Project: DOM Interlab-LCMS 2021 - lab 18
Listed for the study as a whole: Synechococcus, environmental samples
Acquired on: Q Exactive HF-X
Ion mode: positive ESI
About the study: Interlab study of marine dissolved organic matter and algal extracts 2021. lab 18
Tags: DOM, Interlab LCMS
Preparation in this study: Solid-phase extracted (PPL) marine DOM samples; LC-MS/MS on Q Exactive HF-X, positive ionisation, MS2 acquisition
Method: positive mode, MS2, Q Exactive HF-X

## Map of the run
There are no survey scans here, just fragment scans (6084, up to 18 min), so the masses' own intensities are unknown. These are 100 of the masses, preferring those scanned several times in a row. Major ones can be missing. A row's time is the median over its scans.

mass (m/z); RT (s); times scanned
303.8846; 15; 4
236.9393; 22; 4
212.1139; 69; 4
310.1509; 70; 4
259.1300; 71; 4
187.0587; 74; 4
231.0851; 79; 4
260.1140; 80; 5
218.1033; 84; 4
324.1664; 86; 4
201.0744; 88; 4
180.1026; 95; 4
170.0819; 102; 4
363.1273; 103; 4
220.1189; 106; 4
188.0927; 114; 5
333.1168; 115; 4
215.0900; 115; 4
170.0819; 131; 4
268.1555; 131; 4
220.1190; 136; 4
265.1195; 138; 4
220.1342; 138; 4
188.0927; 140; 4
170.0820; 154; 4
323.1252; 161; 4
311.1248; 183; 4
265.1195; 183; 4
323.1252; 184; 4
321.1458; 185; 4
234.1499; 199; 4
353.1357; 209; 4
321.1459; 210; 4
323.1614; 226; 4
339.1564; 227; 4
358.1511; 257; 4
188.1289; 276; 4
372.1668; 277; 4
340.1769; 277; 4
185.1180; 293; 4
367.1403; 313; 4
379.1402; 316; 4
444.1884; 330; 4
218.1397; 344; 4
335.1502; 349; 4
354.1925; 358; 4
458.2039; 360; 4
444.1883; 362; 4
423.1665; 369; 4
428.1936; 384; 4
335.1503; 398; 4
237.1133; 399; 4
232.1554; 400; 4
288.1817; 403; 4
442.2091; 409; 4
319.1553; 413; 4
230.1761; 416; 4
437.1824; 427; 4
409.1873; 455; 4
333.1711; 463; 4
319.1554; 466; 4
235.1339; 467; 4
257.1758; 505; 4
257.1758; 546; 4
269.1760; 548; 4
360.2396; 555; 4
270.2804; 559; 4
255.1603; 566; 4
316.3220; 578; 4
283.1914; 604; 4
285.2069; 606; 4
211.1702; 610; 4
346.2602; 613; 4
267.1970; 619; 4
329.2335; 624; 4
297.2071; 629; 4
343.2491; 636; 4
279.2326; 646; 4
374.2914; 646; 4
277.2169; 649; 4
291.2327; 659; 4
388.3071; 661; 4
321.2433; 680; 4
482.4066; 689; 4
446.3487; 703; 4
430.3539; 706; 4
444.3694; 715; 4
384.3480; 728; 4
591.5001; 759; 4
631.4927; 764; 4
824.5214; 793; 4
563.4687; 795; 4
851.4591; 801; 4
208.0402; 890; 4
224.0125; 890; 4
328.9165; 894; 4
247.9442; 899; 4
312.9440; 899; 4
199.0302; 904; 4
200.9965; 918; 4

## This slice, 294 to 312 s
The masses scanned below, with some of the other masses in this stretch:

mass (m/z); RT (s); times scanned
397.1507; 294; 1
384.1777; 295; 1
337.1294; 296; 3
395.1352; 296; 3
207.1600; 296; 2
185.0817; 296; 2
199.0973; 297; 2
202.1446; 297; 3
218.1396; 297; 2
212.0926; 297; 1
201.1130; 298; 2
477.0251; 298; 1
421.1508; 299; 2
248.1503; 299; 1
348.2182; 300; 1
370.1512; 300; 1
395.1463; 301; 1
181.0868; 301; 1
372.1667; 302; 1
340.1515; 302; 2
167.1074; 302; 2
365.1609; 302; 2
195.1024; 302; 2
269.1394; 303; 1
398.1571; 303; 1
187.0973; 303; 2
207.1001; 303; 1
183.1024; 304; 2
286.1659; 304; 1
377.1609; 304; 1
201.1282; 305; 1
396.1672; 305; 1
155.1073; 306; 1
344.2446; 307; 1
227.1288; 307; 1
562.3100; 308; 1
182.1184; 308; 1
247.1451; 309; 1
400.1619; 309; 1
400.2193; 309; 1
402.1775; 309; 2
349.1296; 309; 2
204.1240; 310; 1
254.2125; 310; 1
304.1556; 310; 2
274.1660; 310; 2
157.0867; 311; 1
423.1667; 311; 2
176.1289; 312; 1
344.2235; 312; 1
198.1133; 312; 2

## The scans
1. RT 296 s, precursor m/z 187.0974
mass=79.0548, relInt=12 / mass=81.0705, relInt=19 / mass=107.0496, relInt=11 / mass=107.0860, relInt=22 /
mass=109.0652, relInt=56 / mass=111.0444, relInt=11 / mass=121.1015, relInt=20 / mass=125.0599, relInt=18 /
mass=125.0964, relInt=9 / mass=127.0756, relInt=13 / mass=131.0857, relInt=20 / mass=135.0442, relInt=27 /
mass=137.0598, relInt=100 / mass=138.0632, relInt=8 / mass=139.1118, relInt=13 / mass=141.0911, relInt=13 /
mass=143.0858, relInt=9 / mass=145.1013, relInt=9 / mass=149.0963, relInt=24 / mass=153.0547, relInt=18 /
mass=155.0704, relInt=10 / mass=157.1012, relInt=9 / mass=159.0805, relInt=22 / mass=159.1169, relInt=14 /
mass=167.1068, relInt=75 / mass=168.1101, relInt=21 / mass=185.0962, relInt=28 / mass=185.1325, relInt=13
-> C9H15O4+; most likely C9H14O4 as [M+H]+. No structure assigned.
Annotated peaks: m/z 155.0704 C8H11O3+ (CH4O lost); m/z 153.0547 C8H9O3+; m/z 141.0911 C8H13O2+ (CH2O2 lost); m/z 137.0598 C8H9O2+; m/z 135.0442 C8H7O2+; m/z 127.0756 C7H11O2+ (C2H4O2 lost); m/z 125.0964 C8H13O+ (CH2O3 lost); m/z 125.0599 C7H9O2+ (C2H6O2 lost); m/z 111.0444 C6H7O2+ (C3H8O2 lost); m/z 109.0652 C7H9O+ (C2H6O3 lost); m/z 107.0860 C8H11+ (CH4O4 lost); m/z 107.0496 C7H7O+; m/z 81.0705 C6H9+ (C3H6O4 lost); m/z 79.0548 C6H7+ (C3H8O4 lost)

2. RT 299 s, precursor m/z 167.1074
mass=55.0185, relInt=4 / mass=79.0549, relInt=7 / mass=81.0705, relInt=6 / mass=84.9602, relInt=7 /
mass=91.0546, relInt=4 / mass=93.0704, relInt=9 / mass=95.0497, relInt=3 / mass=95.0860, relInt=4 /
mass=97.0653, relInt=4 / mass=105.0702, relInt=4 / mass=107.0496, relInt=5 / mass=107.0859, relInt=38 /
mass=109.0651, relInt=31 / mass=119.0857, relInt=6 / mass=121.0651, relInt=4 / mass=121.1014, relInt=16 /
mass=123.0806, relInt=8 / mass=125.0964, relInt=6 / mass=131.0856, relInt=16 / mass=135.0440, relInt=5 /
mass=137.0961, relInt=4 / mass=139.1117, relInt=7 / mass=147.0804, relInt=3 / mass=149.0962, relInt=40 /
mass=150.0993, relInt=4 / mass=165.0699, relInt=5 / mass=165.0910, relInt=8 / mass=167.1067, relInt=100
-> Ion formula C10H15O2+; adduct and structure open.
Annotated peaks: m/z 167.1067 C10H15O2+ precursor; m/z 149.0962 C10H13O+ (H2O lost); m/z 139.1117 C9H15O+ (CO lost); m/z 137.0961 C9H13O+ (CH2O lost); m/z 131.0856 C10H11+ (2 H2O lost); m/z 125.0964 C8H13O+ (C2H2O lost); m/z 123.0806 C8H11O+ (C2H4O lost); m/z 121.1014 C9H13+ (CH2O2 lost); m/z 121.0651 C8H9O+ (C2H6O lost); m/z 119.0857 C9H11+ (CH4O2 lost); m/z 109.0651 C7H9O+ (C3H6O lost); m/z 107.0859 C8H11+ (C2H4O2 lost); m/z 107.0496 C7H7O+ (C3H8O lost); m/z 105.0702 C8H9+ (C2H6O2 lost); m/z 97.0653 C6H9O+ (C4H6O lost); m/z 95.0860 C7H11+ (C3H4O2 lost); m/z 95.0497 C6H7O+ (C4H8O lost); m/z 93.0704 C7H9+ (C3H6O2 lost); m/z 91.0546 C7H7+ (C3H8O2 lost); m/z 81.0705 C6H9+ (C4H6O2 lost); m/z 79.0549 C6H7+ (C4H8O2 lost); m/z 55.0185 C3H3O+ (C7H12O lost)

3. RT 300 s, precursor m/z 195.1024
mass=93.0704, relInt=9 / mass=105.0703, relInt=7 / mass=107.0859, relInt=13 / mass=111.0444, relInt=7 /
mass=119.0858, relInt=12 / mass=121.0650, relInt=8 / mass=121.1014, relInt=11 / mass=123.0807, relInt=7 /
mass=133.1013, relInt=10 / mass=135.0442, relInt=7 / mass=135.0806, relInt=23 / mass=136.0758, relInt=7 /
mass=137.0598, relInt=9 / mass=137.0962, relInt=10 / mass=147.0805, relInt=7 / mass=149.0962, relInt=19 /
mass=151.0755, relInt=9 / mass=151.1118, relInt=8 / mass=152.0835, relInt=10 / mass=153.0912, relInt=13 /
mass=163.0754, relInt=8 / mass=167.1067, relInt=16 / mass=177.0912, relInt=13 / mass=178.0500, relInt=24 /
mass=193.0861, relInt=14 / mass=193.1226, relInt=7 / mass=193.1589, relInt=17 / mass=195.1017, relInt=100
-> C11H15O3+; most likely C11H14O3 as [M+H]+. No structure assigned.
Annotated peaks: m/z 195.1017 C11H15O3+ precursor; m/z 177.0912 C11H13O2+ (H2O lost); m/z 167.1067 C10H15O2+ (CO lost); m/z 163.0754 C10H11O2+ (CH4O lost); m/z 153.0912 C9H13O2+ (C2H2O lost); m/z 152.0835 C9H12O2+•; m/z 151.1118 C10H15O+ (CO2 lost); m/z 151.0755 C9H11O2+ (C2H4O lost); m/z 149.0962 C10H13O+ (CH2O2 lost); m/z 147.0805 C10H11O+ (CH4O2 lost); m/z 137.0962 C9H13O+ (C2H2O2 lost); m/z 137.0598 C8H9O2+ (C3H6O lost); m/z 135.0806 C9H11O+ (C2H4O2 lost); m/z 135.0442 C8H7O2+ (C3H8O lost); m/z 133.1013 C10H13+ (CH2O3 lost); m/z 123.0807 C8H11O+ (C3H4O2 lost); m/z 121.1014 C9H13+ (C2H2O3 lost); m/z 121.0650 C8H9O+ (C3H6O2 lost); m/z 119.0858 C9H11+ (C2H4O3 lost); m/z 111.0444 C6H7O2+ (C5H8O lost); m/z 107.0859 C8H11+ (C3H4O3 lost); m/z 105.0703 C8H9+ (C3H6O3 lost); m/z 93.0704 C7H9+ (C4H6O3 lost)

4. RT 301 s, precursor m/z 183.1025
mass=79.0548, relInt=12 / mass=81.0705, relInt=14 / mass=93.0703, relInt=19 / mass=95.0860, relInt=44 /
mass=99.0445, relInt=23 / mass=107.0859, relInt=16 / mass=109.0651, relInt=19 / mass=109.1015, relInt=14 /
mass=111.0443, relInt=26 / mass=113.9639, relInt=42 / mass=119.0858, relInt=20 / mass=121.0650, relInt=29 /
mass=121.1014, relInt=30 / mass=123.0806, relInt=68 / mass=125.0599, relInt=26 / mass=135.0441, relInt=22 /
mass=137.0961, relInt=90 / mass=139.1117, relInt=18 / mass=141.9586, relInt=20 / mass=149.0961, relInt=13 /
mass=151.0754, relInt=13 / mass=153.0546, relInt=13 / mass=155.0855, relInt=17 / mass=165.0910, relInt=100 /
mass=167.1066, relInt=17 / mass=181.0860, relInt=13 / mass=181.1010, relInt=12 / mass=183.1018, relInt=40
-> C10H15O3+; most likely C10H14O3 as [M+H]+. No structure assigned.
Annotated peaks: m/z 183.1018 C10H15O3+ precursor; m/z 165.0910 C10H13O2+ (H2O lost); m/z 153.0546 C8H9O3+ (C2H6 lost); m/z 151.0754 C9H11O2+ (CH4O lost); m/z 139.1117 C9H15O+ (CO2 lost); m/z 137.0961 C9H13O+ (CH2O2 lost); m/z 135.0441 C8H7O2+; m/z 125.0599 C7H9O2+ (C3H6O lost); m/z 123.0806 C8H11O+ (C2H4O2 lost); m/z 121.1014 C9H13+ (CH2O3 lost); m/z 121.0650 C8H9O+ (C2H6O2 lost); m/z 119.0858 C9H11+ (CH2O2 + H2O lost); m/z 111.0443 C6H7O2+ (C4H8O lost); m/z 109.1015 C8H13+ (C2H2O3 lost); m/z 109.0651 C7H9O+ (C3H6O2 lost); m/z 107.0859 C8H11+ (C2H4O3 lost); m/z 99.0445 C5H7O2+ (C5H8O lost); m/z 95.0860 C7H11+ (C3H4O3 lost); m/z 93.0703 C7H9+ (C3H6O3 lost); m/z 81.0705 C6H9+ (C4H6O3 lost); m/z 79.0548 C6H7+ (C4H8O3 lost)

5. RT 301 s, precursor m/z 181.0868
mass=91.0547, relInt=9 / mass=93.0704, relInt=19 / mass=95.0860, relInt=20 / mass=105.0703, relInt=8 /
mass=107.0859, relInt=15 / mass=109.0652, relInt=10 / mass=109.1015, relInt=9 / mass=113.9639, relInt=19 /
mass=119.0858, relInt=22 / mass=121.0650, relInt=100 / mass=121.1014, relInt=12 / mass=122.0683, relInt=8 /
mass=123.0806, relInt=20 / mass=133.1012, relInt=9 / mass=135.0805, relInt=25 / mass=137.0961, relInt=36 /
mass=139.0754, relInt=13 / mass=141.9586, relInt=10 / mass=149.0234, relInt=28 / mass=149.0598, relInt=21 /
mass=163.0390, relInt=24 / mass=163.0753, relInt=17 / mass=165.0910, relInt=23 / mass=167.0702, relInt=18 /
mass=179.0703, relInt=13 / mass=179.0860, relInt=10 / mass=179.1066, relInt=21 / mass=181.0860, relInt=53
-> Ion formula C10H13O3+; adduct and structure open.
Annotated peaks: m/z 181.0860 C10H13O3+ precursor; m/z 167.0702 C9H11O3+ (CH2 lost); m/z 163.0753 C10H11O2+ (H2O lost); m/z 149.0598 C9H9O2+ (CH4O lost); m/z 139.0754 C8H11O2+ (C2H2O lost); m/z 137.0961 C9H13O+ (CO2 lost); m/z 135.0805 C9H11O+ (CH2O2 lost); m/z 123.0806 C8H11O+ (C2H2O2 lost); m/z 121.0650 C8H9O+ (C2H4O2 lost); m/z 119.0858 C9H11+ (CH2O3 lost); m/z 109.1015 C8H13+ (C2O3 lost); m/z 109.0652 C7H9O+ (C3H4O2 lost); m/z 107.0859 C8H11+ (C2H2O3 lost); m/z 105.0703 C8H9+ (C2H4O3 lost); m/z 95.0860 C7H11+ (C3H2O3 lost); m/z 93.0704 C7H9+ (C3H4O3 lost); m/z 91.0547 C7H7+ (C3H6O3 lost)

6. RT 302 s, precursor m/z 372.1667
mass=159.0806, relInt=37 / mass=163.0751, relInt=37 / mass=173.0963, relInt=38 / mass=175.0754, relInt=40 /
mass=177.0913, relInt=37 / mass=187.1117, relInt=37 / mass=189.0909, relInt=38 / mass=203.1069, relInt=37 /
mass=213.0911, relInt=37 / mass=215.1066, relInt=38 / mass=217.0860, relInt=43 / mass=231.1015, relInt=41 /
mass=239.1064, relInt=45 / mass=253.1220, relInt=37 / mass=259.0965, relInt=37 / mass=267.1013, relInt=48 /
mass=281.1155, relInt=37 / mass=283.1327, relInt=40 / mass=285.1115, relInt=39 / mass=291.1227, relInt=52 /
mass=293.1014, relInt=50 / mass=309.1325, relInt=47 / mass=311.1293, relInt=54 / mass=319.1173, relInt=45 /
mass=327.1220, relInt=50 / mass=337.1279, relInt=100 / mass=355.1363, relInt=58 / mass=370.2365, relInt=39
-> Best ion formula, uncertain: C17H26NO8+.
Annotated peaks: m/z 337.1279 C17H21O7+ (H2O + NH3 lost); m/z 319.1173 C17H19O6+ (2 H2O + NH3 lost); m/z 293.1014 C15H17O6+; m/z 291.1227 C16H19O5+; m/z 259.0965 C15H15O4+; m/z 239.1064 C16H15O2+; m/z 231.1015 C14H15O3+; m/z 215.1066 C14H15O2+; m/z 213.0911 C14H13O2+; m/z 203.1069 C13H15O2+ (C4H11NO6 lost); m/z 189.0909 C12H13O2+ (C5H13NO6 lost); m/z 187.1117 C13H15O+ (C4H11NO7 lost); m/z 177.0913 C11H13O2+ (C6H13NO6 lost); m/z 175.0754 C11H11O2+ (C6H15NO6 lost); m/z 173.0963 C12H13O+ (C5H13NO7 lost); m/z 163.0751 C10H11O2+; m/z 159.0806 C11H11O+
Candidates for C17H22O8 [M+NH4]+, with the chance of each: Fusarenon X, CC(=O)OC1C(O)C2OC3C=C(C)C(=O)C(O)C3(CO)C1(C)C21CO1: 40%; CC(=O)OC1C2C(C(=O)OC2(C)CO)C2(O)CCC3C(=O)OC1C32C: 4%; none of these: 56%

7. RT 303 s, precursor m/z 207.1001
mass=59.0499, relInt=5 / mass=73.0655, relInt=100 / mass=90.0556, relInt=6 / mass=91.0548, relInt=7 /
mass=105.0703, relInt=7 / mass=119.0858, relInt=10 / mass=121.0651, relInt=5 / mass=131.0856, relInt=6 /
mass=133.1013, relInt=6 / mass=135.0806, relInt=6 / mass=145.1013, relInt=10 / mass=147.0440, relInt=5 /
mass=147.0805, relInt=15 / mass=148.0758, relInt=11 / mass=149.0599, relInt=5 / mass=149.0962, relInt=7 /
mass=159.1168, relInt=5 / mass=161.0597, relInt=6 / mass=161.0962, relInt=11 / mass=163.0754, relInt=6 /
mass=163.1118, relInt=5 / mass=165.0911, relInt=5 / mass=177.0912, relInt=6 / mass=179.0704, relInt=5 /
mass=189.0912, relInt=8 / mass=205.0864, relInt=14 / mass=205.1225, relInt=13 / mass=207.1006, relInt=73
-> C10H16NaO3+; most likely C10H16O3 as [M+Na]+. No structure assigned. Another ion of the same compound would help confirm this.
Annotated peaks: m/z 207.1006 C10H16NaO3+ precursor; m/z 165.0911 C10H13O2+; m/z 149.0962 C10H13O+; m/z 147.0805 C10H11O+; m/z 135.0806 C9H11O+; m/z 133.1013 C10H13+; m/z 131.0856 C10H11+; m/z 121.0651 C8H9O+; m/z 119.0858 C9H11+; m/z 105.0703 C8H9+; m/z 91.0548 C7H7+; m/z 73.0655 C4H9O+ (C6H7NaO2 lost); m/z 59.0499 C3H7O+ (C7H9NaO2 lost)

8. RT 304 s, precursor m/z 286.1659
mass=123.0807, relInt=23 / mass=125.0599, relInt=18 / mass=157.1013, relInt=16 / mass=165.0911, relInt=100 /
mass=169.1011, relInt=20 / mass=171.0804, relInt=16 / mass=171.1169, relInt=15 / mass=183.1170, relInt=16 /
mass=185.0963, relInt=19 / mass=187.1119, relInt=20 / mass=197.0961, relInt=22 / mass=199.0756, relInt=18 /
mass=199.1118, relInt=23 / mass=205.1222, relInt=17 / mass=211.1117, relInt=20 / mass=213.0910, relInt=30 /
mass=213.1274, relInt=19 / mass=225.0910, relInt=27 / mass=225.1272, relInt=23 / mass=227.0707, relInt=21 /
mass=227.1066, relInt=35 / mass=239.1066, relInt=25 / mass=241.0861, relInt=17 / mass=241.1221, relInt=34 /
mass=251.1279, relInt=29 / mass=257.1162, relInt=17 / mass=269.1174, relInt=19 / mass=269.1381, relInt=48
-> Best ion formula, uncertain: C14H24NO5+.
Annotated peaks: m/z 269.1381 C14H21O5+ (NH3 lost); m/z 251.1279 C14H19O4+ (H2O + NH3 lost); m/z 205.1222 C13H17O2+; m/z 197.0961 C14H13O+; m/z 187.1119 C13H15O+; m/z 185.0963 C13H13O+; m/z 171.1169 C13H15+; m/z 171.0804 C12H11O+; m/z 169.1011 C13H13+; m/z 165.0911 C10H13O2+ (C4H11NO3 lost); m/z 157.1013 C12H13+; m/z 125.0599 C7H9O2+ (C7H15NO3 lost); m/z 123.0807 C8H11O+ (C6H13NO4 lost)

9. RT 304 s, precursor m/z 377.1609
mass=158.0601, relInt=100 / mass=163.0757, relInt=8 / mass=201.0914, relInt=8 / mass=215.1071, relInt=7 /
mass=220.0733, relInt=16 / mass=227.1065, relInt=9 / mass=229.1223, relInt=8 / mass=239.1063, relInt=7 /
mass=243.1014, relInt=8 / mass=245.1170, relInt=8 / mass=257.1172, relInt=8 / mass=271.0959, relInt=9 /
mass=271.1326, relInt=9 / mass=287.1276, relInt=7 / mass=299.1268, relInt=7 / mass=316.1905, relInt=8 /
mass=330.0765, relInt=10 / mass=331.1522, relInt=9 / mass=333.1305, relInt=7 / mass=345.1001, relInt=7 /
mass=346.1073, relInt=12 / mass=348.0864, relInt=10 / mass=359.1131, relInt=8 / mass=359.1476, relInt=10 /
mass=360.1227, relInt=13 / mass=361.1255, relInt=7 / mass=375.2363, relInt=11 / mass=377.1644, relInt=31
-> Best ion formula, uncertain: C20H25O7+.

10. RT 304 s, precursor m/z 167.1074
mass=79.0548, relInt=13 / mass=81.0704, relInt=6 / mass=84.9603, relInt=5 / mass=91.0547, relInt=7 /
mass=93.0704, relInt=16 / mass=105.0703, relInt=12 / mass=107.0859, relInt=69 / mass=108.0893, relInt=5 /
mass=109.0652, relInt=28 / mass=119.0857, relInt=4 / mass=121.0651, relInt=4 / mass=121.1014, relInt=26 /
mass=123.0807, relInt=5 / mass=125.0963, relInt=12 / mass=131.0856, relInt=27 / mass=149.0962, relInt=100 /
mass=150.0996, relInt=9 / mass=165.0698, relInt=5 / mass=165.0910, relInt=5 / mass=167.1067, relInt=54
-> Ion formula C10H15O2+; adduct and structure open.
Annotated peaks: m/z 167.1067 C10H15O2+ precursor; m/z 149.0962 C10H13O+ (H2O lost); m/z 131.0856 C10H11+ (2 H2O lost); m/z 125.0963 C8H13O+ (C2H2O lost); m/z 123.0807 C8H11O+ (C2H4O lost); m/z 121.1014 C9H13+ (CH2O2 lost); m/z 109.0652 C7H9O+ (C3H6O lost); m/z 107.0859 C8H11+ (C2H4O2 lost); m/z 105.0703 C8H9+ (C2H6O2 lost); m/z 93.0704 C7H9+ (C3H6O2 lost); m/z 91.0547 C7H7+ (C3H8O2 lost); m/z 81.0704 C6H9+ (C4H6O2 lost); m/z 79.0548 C6H7+ (C4H8O2 lost)

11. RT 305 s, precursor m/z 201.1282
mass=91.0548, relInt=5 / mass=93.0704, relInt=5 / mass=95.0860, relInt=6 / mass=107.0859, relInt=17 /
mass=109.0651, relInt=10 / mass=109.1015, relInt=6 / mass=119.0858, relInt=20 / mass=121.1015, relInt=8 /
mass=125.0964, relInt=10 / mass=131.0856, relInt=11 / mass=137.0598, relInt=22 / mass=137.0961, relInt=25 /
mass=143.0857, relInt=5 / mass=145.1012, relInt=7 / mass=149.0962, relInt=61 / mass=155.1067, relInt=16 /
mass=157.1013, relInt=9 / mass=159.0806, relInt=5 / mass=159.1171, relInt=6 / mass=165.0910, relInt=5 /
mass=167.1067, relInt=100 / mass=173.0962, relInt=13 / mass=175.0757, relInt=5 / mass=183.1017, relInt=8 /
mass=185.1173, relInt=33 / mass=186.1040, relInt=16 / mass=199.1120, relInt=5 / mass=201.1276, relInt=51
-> Best ion formula, uncertain: C14H17O+. This spectrum alone may not be enough to confirm it.

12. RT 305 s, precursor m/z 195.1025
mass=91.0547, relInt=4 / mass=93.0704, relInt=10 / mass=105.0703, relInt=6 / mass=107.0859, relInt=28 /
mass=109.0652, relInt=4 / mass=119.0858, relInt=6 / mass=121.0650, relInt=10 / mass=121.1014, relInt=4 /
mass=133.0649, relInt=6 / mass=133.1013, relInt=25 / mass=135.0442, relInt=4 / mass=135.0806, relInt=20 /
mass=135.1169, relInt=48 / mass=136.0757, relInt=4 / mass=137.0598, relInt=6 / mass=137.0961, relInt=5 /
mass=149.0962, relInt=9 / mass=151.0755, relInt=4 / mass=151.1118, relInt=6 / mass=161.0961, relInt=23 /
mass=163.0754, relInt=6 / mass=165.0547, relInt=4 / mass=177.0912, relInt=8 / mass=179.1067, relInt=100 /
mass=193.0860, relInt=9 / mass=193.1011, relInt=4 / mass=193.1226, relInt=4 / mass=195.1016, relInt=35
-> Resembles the [M+H]+ spectrum of Loliolide (CC1(C)CC(O)CC2(C)OC(=O)C=C12, m/z 197.1172); the precursor differs by -H2. (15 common, 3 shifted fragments) Ion C11H15O3+, neutral C11H14O3. Probably two fewer hydrogens (one more ring or double bond); the site is not known. The scaffold is a hypothesis.
Annotated peaks: m/z 195.1016 C11H15O3+ precursor; m/z 177.0912 C11H13O2+ (H2O lost); m/z 151.1118 C10H15O+ (CO2 lost); m/z 151.0755 C9H11O2+ (C2H4O lost); m/z 149.0962 C10H13O+ (CH2O2 lost); m/z 137.0961 C9H13O+ (C2H2O2 lost); m/z 137.0598 C8H9O2+ (C3H6O lost); m/z 135.0806 C9H11O+ (C2H4O2 lost); m/z 135.0442 C8H7O2+ (C3H8O lost); m/z 133.1013 C10H13+ (CH2O3 lost); m/z 133.0649 C9H9O+ (C2H6O2 lost); m/z 121.1014 C9H13+ (C2H2O3 lost); m/z 121.0650 C8H9O+ (C3H6O2 lost); m/z 119.0858 C9H11+ (C2H4O3 lost); m/z 109.0652 C7H9O+ (C4H6O2 lost); m/z 107.0859 C8H11+ (C3H4O3 lost); m/z 105.0703 C8H9+ (C3H6O3 lost); m/z 93.0704 C7H9+ (C4H6O3 lost); m/z 91.0547 C7H7+ (C4H8O3 lost)

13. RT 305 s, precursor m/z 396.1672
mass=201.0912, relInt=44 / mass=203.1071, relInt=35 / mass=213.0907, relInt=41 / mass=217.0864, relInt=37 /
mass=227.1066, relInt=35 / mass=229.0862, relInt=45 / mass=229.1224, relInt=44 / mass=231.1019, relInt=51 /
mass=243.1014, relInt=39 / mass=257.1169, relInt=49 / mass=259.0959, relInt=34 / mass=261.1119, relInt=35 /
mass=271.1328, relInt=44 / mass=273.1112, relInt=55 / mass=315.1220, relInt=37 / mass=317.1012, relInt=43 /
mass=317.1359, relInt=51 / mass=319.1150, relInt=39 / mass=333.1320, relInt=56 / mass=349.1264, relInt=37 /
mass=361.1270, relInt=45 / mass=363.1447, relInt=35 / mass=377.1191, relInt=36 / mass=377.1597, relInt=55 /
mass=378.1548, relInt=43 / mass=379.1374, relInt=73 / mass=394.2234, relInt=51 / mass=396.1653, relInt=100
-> Best ion formula, uncertain: C19H26NO8+.
Annotated peaks: m/z 396.1653 C19H26NO8+ precursor; m/z 378.1548 C19H24NO7+ (H2O lost); m/z 315.1220 C18H19O5+; m/z 271.1328 C17H19O3+ (C2H7NO5 lost); m/z 261.1119 C15H17O4+ (C4H9NO4 lost); m/z 259.0959 C15H15O4+ (C4H11NO4 lost); m/z 257.1169 C16H17O3+ (C3H9NO5 lost); m/z 243.1014 C15H15O3+ (C4H11NO5 lost); m/z 231.1019 C14H15O3+ (C5H11NO5 lost); m/z 229.1224 C15H17O2+ (C4H9NO6 lost); m/z 229.0862 C14H13O3+ (C5H13NO5 lost); m/z 227.1066 C15H15O2+ (C4H11NO6 lost); m/z 217.0864 C13H13O3+ (C6H13NO5 lost); m/z 213.0907 C14H13O2+ (C5H13NO6 lost); m/z 203.1071 C13H15O2+ (C6H11NO6 lost); m/z 201.0912 C13H13O2+ (C6H13NO6 lost)

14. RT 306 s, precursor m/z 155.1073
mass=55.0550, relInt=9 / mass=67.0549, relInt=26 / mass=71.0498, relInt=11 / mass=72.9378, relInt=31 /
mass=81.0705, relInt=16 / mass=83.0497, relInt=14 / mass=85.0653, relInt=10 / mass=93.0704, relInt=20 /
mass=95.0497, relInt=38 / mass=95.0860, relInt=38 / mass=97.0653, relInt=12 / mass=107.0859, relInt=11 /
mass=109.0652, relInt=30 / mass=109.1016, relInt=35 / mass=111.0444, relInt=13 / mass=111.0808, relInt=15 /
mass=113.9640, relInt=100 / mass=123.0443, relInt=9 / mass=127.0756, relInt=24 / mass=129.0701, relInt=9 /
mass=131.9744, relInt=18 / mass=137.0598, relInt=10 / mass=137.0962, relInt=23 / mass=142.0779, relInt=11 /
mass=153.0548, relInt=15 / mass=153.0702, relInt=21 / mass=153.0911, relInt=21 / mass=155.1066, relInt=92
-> Ion formula C9H15O2+; adduct and structure open.
Annotated peaks: m/z 155.1066 C9H15O2+ precursor; m/z 137.0962 C9H13O+ (H2O lost); m/z 127.0756 C7H11O2+ (C2H4 lost); m/z 111.0808 C7H11O+ (C2H4O lost); m/z 111.0444 C6H7O2+ (C3H8 lost); m/z 109.1016 C8H13+ (CH2O2 lost); m/z 109.0652 C7H9O+ (C2H6O lost); m/z 107.0859 C8H11+ (CH4O2 lost); m/z 97.0653 C6H9O+ (C3H6O lost); m/z 95.0860 C7H11+ (C2H4O2 lost); m/z 95.0497 C6H7O+ (C3H8O lost); m/z 93.0704 C7H9+ (C2H6O2 lost); m/z 85.0653 C5H9O+ (C4H6O lost); m/z 83.0497 C5H7O+ (C4H8O lost); m/z 81.0705 C6H9+ (C3H6O2 lost); m/z 71.0498 C4H7O+ (C5H8O lost); m/z 67.0549 C5H7+ (C4H8O2 lost); m/z 55.0550 C4H7+ (C5H8O2 lost)

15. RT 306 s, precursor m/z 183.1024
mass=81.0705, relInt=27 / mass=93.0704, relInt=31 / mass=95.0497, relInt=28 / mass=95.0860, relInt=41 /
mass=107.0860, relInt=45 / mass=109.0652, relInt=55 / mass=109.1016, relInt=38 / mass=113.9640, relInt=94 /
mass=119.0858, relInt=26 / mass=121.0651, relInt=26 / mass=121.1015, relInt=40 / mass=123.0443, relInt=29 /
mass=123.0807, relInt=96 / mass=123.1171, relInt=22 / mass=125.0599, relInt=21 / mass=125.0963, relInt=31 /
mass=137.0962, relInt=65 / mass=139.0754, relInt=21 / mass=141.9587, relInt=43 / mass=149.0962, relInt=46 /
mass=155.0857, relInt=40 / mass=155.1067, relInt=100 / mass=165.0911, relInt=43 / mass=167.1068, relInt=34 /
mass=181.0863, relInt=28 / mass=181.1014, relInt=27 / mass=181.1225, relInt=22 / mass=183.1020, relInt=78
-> C10H15O3+; most likely C10H14O3 as [M+H]+. No structure assigned.
Annotated peaks: m/z 183.1020 C10H15O3+ precursor; m/z 165.0911 C10H13O2+ (H2O lost); m/z 155.1067 C9H15O2+ (CO lost); m/z 139.0754 C8H11O2+ (C2H4O lost); m/z 137.0962 C9H13O+ (CH2O2 lost); m/z 125.0963 C8H13O+ (C2H2O2 lost); m/z 125.0599 C7H9O2+ (C3H6O lost); m/z 123.0807 C8H11O+ (C2H4O2 lost); m/z 123.0443 C7H7O2+ (C3H8O lost); m/z 121.1015 C9H13+ (CH2O3 lost); m/z 121.0651 C8H9O+ (C2H6O2 lost); m/z 119.0858 C9H11+ (CH2O2 + H2O lost); m/z 109.1016 C8H13+ (C2H2O3 lost); m/z 109.0652 C7H9O+ (C3H6O2 lost); m/z 107.0860 C8H11+ (C2H4O3 lost); m/z 95.0860 C7H11+ (C3H4O3 lost); m/z 95.0497 C6H7O+ (C4H8O2 lost); m/z 93.0704 C7H9+ (C3H6O3 lost); m/z 81.0705 C6H9+ (C4H6O3 lost)

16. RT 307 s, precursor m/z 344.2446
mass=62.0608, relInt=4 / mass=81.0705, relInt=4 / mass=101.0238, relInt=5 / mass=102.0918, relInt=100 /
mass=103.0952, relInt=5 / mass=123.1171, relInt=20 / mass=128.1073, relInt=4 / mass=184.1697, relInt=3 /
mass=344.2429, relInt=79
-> C18H34NO5+; most likely C18H33NO5 as [M+H]+. No structure assigned.
Annotated peaks: m/z 344.2429 C18H34NO5+ precursor; m/z 123.1171 C9H15+; m/z 102.0918 C5H12NO+; m/z 101.0238 C4H5O3+; m/z 81.0705 C6H9+; m/z 62.0608 C2H8NO+
Candidates for C18H33NO5 [M+H]+, with the chance of each: CCCOC(=O)CCC(=O)OC1CC(C)(C)N(CCO)C(C)(C)C1 (in silico): 7%; CC(C)OC(=O)CCC(=O)OC1CC(C)(C)N(CCO)C(C)(C)C1 (in silico): 4%; none of these: 89%

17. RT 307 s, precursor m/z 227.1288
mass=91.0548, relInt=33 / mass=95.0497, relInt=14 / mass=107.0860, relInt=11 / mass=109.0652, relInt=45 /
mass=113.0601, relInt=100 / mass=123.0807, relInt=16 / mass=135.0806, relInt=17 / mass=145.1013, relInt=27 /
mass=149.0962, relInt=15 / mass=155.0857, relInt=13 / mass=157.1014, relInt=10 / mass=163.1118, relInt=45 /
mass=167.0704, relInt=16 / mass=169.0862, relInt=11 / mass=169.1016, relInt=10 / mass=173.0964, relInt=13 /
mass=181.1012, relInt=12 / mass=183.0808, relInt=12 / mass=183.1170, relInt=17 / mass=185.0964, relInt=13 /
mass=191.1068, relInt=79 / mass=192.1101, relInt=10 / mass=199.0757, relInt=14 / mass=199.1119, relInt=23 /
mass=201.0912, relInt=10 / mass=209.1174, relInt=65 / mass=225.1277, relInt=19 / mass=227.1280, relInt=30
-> C12H19O4+; most likely C12H18O4 as [M+H]+. No structure assigned.
Annotated peaks: m/z 227.1280 C12H19O4+ precursor; m/z 209.1174 C12H17O3+ (H2O lost); m/z 191.1068 C12H15O2+ (2 H2O lost); m/z 173.0964 C12H13O+ (3 H2O lost); m/z 169.0862 C9H13O3+ (C3H6O lost); m/z 167.0704 C9H11O3+ (C3H8O lost); m/z 163.1118 C11H15O+ (CH2O2 + H2O lost); m/z 155.0857 C12H11+; m/z 149.0962 C10H13O+ (C2H6O3 lost); m/z 145.1013 C11H13+; m/z 135.0806 C9H11O+ (C3H8O3 lost); m/z 123.0807 C8H11O+ (C4H8O3 lost); m/z 113.0601 C6H9O2+ (C6H10O2 lost); m/z 109.0652 C7H9O+ (C5H10O3 lost); m/z 107.0860 C8H11+ (C4H8O4 lost); m/z 95.0497 C6H7O+ (C6H12O3 lost); m/z 91.0548 C7H7+ (C5H12O4 lost)

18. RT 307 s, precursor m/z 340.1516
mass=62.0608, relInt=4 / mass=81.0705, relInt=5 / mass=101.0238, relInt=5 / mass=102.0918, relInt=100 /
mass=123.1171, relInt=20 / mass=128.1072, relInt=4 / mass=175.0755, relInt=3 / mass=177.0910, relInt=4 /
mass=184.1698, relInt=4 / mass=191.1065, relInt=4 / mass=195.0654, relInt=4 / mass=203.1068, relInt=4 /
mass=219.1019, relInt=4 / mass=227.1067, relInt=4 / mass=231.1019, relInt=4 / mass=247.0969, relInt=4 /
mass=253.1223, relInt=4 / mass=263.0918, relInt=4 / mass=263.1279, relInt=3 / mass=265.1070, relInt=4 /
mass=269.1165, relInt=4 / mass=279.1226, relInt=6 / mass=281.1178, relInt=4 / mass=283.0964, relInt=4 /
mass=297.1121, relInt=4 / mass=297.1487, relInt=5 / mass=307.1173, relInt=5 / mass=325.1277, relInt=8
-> By mass alone: 123.1171 C9H15+, 102.0918 C5H12NO+, 81.0705 C6H9+. Formula candidates: C15H22N3O6+, score 0.47. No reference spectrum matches.

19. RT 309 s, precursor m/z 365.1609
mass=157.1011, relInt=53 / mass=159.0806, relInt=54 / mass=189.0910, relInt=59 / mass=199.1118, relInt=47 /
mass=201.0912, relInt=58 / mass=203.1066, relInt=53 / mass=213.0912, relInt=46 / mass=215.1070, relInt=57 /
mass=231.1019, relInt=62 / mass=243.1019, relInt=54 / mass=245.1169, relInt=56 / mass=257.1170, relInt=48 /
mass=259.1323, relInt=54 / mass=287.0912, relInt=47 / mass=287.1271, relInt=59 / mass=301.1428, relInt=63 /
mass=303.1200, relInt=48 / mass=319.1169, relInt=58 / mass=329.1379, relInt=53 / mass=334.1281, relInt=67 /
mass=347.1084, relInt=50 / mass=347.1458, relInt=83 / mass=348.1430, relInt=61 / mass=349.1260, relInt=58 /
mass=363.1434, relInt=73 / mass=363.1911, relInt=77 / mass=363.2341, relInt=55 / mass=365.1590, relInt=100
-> Ion formula C19H25O7+; adduct and structure open.
Annotated peaks: m/z 365.1590 C19H25O7+ precursor; m/z 329.1379 C19H21O5+ (2 H2O lost); m/z 301.1428 C18H21O4+ (CH2O2 + H2O lost); m/z 287.0912 C16H15O5+; m/z 259.1323 C16H19O3+ (C3H6O4 lost); m/z 257.1170 C16H17O3+ (C3H8O4 lost); m/z 245.1169 C15H17O3+ (C4H8O4 lost); m/z 243.1019 C15H15O3+ (C4H10O4 lost); m/z 231.1019 C14H15O3+ (C5H10O4 lost); m/z 215.1070 C14H15O2+ (C5H10O5 lost); m/z 213.0912 C14H13O2+ (C5H12O5 lost); m/z 203.1066 C13H15O2+ (C6H10O5 lost); m/z 201.0912 C13H13O2+ (C6H12O5 lost); m/z 199.1118 C14H15O+ (C5H10O6 lost); m/z 189.0910 C12H13O2+ (C7H12O5 lost); m/z 159.0806 C11H11O+; m/z 157.1011 C12H13+

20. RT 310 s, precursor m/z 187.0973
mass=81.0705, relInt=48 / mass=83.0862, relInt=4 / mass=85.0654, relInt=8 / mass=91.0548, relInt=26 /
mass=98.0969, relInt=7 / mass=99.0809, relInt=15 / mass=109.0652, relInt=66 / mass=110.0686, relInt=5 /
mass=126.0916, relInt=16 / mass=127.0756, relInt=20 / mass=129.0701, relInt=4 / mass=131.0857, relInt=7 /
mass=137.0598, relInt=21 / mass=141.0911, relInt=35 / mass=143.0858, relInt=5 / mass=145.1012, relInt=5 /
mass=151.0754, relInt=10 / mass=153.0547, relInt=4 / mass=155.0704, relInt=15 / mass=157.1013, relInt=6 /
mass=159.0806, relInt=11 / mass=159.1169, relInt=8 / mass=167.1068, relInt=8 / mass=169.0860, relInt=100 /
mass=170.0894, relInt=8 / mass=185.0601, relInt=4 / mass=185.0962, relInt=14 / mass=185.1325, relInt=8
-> C9H15O4+; most likely C9H14O4 as [M+H]+. No structure assigned.
Annotated peaks: m/z 169.0860 C9H13O3+ (H2O lost); m/z 155.0704 C8H11O3+ (CH4O lost); m/z 151.0754 C9H11O2+ (2 H2O lost); m/z 141.0911 C8H13O2+ (CH2O2 lost); m/z 137.0598 C8H9O2+; m/z 127.0756 C7H11O2+ (C2H4O2 lost); m/z 109.0652 C7H9O+ (C2H6O3 lost); m/z 99.0809 C6H11O+ (C3H4O3 lost); m/z 91.0548 C7H7+; m/z 85.0654 C5H9O+ (C4H6O3 lost); m/z 83.0862 C6H11+ (C3H4O4 lost); m/z 81.0705 C6H9+ (C3H6O4 lost)

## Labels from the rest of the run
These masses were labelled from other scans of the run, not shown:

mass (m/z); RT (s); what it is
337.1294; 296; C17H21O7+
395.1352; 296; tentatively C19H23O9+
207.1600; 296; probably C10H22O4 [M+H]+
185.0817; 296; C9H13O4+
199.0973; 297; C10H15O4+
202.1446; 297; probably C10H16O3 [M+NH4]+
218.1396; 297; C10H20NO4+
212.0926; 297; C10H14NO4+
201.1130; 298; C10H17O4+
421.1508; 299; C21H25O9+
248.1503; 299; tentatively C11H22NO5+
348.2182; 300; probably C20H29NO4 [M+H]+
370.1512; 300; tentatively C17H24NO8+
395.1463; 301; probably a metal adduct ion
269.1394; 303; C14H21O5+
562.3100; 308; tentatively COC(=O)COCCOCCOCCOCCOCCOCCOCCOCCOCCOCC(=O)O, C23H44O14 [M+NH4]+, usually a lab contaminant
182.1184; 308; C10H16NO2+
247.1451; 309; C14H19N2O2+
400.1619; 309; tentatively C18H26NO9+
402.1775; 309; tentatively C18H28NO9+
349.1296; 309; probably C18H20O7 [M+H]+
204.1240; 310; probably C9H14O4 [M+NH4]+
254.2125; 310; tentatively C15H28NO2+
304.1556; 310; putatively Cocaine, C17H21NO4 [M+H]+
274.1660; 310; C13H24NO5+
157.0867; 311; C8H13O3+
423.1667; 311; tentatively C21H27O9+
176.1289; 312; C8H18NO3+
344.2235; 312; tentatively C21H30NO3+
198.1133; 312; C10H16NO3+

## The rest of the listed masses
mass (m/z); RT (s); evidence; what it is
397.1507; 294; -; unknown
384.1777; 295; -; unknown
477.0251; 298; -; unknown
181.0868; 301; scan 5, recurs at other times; C10H13O3+ (perhaps background, or a peak's tail)
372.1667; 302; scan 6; tentatively C17H26NO8+
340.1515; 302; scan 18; unknown
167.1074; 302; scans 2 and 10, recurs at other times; C10H15O2+ (perhaps background, or a peak's tail)
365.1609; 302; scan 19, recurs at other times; C19H25O7+ (perhaps background, or a peak's tail)
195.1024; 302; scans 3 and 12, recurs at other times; probably C11H14O3 [M+H]+ (perhaps background, or a peak's tail)
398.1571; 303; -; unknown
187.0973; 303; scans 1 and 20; probably C9H14O4 [M+H]+
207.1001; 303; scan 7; probably C10H16O3 [M+Na]+
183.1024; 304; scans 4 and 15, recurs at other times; probably C10H14O3 [M+H]+ (perhaps background, or a peak's tail)
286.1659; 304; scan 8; tentatively C14H24NO5+
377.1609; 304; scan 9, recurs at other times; tentatively C20H25O7+ (perhaps background, or a peak's tail)
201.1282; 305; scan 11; tentatively C14H17O+
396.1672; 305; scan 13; tentatively C19H26NO8+
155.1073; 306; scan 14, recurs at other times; C9H15O2+ (perhaps background, or a peak's tail)
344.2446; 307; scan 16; probably C18H33NO5 [M+H]+
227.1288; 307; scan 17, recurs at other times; probably C12H18O4 [M+H]+ (perhaps background, or a peak's tail)
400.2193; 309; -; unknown